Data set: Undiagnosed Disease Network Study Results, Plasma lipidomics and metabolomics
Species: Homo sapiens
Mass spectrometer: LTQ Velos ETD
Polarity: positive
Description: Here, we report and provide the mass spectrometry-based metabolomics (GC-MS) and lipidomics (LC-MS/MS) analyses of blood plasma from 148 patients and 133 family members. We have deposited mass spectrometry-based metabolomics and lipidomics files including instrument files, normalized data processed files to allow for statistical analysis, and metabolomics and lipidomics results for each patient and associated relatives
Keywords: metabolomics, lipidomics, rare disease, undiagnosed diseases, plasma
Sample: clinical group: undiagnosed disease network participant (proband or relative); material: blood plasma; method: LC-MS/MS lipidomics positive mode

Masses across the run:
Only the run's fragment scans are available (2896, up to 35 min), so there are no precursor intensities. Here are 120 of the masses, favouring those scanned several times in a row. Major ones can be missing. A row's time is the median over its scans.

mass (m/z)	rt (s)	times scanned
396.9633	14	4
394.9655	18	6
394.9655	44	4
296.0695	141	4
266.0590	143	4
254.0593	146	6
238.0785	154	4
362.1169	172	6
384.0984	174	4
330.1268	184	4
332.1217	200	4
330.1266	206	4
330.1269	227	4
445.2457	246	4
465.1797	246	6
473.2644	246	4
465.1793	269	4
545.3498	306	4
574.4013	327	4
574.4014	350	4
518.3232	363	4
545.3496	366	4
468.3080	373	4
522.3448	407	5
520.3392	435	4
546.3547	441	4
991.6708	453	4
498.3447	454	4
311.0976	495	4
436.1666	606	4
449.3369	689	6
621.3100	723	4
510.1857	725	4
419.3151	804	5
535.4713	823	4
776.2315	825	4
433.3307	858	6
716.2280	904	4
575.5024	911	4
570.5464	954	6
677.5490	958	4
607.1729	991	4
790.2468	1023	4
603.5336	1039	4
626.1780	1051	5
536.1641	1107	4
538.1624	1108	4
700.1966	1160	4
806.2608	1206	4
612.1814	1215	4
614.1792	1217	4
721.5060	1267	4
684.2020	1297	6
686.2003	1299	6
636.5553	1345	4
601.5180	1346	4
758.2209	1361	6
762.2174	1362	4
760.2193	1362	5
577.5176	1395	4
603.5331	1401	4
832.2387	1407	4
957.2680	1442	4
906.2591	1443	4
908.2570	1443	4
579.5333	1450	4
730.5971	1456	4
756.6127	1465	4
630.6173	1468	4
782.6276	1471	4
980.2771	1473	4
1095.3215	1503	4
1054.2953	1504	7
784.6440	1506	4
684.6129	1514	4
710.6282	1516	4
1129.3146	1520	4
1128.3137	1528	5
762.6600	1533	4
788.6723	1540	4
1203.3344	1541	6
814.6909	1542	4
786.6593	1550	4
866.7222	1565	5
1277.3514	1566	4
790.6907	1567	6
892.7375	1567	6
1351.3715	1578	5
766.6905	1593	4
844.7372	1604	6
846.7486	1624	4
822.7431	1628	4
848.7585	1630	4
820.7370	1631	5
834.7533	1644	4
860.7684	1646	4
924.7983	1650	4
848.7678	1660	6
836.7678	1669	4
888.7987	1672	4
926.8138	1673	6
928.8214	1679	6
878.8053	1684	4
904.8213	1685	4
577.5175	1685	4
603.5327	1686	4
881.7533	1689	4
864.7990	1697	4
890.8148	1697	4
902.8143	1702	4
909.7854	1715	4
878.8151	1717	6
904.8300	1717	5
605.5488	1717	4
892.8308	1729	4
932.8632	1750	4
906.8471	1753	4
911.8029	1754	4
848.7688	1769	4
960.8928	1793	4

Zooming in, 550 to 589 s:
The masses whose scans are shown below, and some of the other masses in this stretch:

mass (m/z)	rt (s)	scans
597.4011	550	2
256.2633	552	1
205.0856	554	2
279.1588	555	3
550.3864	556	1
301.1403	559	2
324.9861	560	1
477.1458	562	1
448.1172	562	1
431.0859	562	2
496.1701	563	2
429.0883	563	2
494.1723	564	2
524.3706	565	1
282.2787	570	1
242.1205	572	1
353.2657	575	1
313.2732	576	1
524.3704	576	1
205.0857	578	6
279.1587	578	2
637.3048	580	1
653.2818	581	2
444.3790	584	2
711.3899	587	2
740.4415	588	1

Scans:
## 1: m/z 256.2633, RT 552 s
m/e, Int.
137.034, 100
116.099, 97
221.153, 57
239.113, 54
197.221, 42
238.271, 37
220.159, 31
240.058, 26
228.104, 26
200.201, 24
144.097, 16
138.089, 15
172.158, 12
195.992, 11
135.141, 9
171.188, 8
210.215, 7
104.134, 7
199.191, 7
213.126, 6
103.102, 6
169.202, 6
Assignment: Best ion formula, uncertain: C16H34NO+. A better scan would help confirm this. Some main peaks are unassigned, so the spectrum may be mixed.

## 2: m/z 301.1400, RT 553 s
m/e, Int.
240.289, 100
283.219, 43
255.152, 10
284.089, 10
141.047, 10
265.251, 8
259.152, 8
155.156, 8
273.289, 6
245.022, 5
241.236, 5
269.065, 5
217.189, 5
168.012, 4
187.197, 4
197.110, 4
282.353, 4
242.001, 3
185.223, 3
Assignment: Composition C16H22NaO4+; not identified further. This ion alone may not settle the call. Some main peaks are unassigned, so the spectrum may be mixed.

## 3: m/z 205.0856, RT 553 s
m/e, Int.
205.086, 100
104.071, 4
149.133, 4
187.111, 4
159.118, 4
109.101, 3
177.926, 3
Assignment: Best ion formula, uncertain: C12H13O3+. A better scan would help confirm this.

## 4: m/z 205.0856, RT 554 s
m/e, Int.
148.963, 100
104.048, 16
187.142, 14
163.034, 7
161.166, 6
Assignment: Best ion formula, uncertain: C12H13O3+. A better scan would help confirm this. Some main peaks are unassigned, so the spectrum may be mixed.

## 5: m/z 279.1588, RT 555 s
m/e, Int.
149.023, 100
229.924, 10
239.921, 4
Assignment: Likely formula C16H22O4 ([M+H]+, ion C16H23O4+). Estimated probability 0.92. Class: Benzene and substituted derivatives.
Fragment ions:
- 149.023 C8H5O3+

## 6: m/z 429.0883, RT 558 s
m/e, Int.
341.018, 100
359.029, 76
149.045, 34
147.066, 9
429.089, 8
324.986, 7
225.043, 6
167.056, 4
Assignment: Reads as siloxane background ion. Estimated probability 0.95.

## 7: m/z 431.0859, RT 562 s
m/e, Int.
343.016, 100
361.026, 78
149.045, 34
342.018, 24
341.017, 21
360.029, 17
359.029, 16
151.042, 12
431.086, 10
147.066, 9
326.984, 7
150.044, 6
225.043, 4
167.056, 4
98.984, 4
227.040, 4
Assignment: Reads as metal adduct ion. Estimated probability 0.54.

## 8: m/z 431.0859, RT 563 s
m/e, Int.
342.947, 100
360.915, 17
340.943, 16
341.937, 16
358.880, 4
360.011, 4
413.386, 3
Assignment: Reads as inorganic or metal-containing ion. Estimated probability 0.80.

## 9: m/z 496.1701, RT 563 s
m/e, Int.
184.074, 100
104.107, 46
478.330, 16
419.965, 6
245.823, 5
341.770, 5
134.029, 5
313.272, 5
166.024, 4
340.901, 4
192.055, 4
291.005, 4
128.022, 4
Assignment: Formula candidates: C25H26N3O8+ 0.32. Low-mass fragments fit 104.107 C5H14NO+.

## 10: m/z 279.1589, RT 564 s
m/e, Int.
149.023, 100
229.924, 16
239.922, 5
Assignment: Likely formula C16H22O4 ([M+H]+, ion C16H23O4+). Estimated probability 0.92. Class: Benzene and substituted derivatives.
Fragment ions:
- 149.023 C8H5O3+

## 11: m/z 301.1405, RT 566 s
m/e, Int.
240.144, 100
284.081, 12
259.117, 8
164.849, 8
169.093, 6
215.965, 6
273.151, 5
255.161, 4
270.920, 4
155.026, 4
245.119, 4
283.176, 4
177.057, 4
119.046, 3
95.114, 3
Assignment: Composition C16H22NaO4+; not identified further. This ion alone may not settle the call. Some main peaks are unassigned, so the spectrum may be mixed.

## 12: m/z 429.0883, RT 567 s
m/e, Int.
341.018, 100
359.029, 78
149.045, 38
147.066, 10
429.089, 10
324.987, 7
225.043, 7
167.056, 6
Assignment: Reads as siloxane background ion. Estimated probability 0.95.

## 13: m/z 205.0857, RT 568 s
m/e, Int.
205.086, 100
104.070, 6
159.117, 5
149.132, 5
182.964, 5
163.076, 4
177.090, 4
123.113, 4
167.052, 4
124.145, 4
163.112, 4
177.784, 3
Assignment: Best ion formula, uncertain: C12H13O3+. A better scan would help confirm this.

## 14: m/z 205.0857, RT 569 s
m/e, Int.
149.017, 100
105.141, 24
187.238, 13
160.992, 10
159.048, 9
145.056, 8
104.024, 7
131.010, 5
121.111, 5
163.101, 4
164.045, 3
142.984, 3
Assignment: Best ion formula, uncertain: C12H13O3+. A better scan would help confirm this. Some main peaks are unassigned, so the spectrum may be mixed.

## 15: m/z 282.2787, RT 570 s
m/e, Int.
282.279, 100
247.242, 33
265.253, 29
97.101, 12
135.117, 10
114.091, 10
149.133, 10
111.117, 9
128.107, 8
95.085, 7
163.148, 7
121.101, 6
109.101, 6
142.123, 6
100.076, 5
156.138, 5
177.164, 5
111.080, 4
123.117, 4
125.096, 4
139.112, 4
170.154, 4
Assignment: A weak lead: FA 18:1 amide, C18H35NO, [M+H]+. Estimated probability 0.53.
Fragment ions:
- 95.085 C7H11+
- 97.101 C7H13+
- 100.076 C5H10NO+
- 109.101 C8H13+
- 111.080 C7H11O+
- 111.117 C8H15+
- 114.091 C6H12NO+
- 121.101 C9H13+
- 123.117 C9H15+
- 125.096 C8H13O+
- 128.107 C7H14NO+
- 135.117 C10H15+
- 139.112 C9H15O+
- 142.123 C8H16NO+
- 149.133 C11H17+
- 156.138 C9H18NO+
- 170.154 C10H20NO+
- 247.242 C18H31+
- 265.253 C18H33O+
- 282.279 C18H36NO+ (precursor)

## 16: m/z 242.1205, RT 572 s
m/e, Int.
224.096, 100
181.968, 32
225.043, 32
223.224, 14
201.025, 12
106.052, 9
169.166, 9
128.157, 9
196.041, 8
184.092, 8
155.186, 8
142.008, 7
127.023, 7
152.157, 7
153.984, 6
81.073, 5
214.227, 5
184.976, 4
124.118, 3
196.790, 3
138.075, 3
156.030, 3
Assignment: Best ion formula, uncertain: C12H20NO2S+. A better scan would help confirm this. Some main peaks are unassigned, so the spectrum may be mixed.

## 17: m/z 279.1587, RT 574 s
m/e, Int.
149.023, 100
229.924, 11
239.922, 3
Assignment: Likely formula C16H22O4 ([M+H]+, ion C16H23O4+). Estimated probability 0.92. Class: Benzene and substituted derivatives.
Fragment ions:
- 149.023 C8H5O3+

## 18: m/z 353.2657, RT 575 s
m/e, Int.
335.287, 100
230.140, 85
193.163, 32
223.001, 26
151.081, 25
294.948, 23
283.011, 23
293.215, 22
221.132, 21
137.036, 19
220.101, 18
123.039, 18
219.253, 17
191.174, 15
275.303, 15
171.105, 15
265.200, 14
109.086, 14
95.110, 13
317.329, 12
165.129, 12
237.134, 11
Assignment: No confident match or formula.

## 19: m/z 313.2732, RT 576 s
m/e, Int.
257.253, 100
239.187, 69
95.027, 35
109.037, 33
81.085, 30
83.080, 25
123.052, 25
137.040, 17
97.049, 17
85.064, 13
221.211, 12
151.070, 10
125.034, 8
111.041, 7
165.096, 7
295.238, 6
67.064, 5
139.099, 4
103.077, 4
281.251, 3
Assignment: Best ion formula, uncertain: C19H37O3+. A better scan would help confirm this. Some main peaks are unassigned, so the spectrum may be mixed.

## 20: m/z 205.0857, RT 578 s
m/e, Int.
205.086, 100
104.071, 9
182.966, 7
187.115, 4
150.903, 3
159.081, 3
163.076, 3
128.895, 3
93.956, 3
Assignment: Best ion formula, uncertain: C12H13O3+. A better scan would help confirm this.

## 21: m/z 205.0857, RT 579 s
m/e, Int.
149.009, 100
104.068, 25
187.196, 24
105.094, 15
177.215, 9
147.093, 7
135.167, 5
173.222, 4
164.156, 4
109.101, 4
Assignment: Best ion formula, uncertain: C12H13O3+. A better scan would help confirm this. Some main peaks are unassigned, so the spectrum may be mixed.

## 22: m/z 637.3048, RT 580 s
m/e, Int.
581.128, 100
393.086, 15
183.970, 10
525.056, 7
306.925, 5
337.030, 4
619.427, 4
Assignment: Best ion formula, uncertain: C33H51O8P2+. A better scan would help confirm this. Some main peaks are unassigned, so the spectrum may be mixed.

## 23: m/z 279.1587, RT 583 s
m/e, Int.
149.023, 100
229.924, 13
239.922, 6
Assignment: Likely formula C16H22O4 ([M+H]+, ion C16H23O4+). Estimated probability 0.72. Class: Benzene and substituted derivatives. A better scan would help confirm this.
Ranked candidates for C16H22O4 [M+H]+:
- Dibutyl phthalate, CCCCOC(=O)c1ccccc1C(=O)OCCCC 25%
- Diisobutyl phthalate, CC(C)COC(=O)c1ccccc1C(=O)OCC(C)C 7%
- Octyl hydrogen phthalate, CCCCCCCCOC(=O)c1ccccc1C(=O)O 5%
- other 63%
Fragment ions:
- 149.023 C8H5O3+

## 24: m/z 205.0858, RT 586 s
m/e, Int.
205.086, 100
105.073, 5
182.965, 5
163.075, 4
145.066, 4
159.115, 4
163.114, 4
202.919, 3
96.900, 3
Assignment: Best ion formula, uncertain: C12H13O3+. A better scan would help confirm this.

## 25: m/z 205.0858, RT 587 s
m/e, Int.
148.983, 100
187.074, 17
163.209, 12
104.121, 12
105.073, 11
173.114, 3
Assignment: Best ion formula, uncertain: C12H13O3+. A better scan would help confirm this. Some main peaks are unassigned, so the spectrum may be mixed.

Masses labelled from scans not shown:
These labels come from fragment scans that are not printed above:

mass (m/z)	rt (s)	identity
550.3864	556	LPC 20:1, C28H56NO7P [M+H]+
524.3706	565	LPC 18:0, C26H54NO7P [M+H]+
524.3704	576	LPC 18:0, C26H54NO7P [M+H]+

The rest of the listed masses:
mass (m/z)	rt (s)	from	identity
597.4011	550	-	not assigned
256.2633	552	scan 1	tentatively C16H34NO+ (the spectrum may be mixed)
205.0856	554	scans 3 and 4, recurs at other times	tentatively C12H13O3+ (perhaps background, or a peak's tail)
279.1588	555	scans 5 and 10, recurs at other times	probably C16H22O4 [M+H]+ (perhaps background, or a peak's tail)
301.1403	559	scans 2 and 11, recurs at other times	probably C16H22NaO4+ (the spectrum may be mixed) (perhaps background, or a peak's tail)
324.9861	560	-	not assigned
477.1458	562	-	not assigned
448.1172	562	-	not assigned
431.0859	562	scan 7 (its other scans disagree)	probably a metal adduct ion
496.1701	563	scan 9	not assigned
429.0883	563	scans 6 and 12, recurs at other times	probably a siloxane background ion (perhaps background, or a peak's tail)
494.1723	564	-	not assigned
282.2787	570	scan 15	tentatively FA 18:1 amide, C18H35NO [M+H]+, usually a lab contaminant
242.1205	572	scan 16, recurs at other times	tentatively C12H20NO2S+ (the spectrum may be mixed) (perhaps background, or a peak's tail)
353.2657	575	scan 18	not assigned
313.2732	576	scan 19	tentatively C19H37O3+ (the spectrum may be mixed)
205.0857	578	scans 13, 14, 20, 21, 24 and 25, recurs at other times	tentatively C12H13O3+ (perhaps background, or a peak's tail)
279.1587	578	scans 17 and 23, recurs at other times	probably C16H22O4 [M+H]+ (perhaps background, or a peak's tail)
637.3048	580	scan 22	tentatively C33H51O8P2+ (the spectrum may be mixed)
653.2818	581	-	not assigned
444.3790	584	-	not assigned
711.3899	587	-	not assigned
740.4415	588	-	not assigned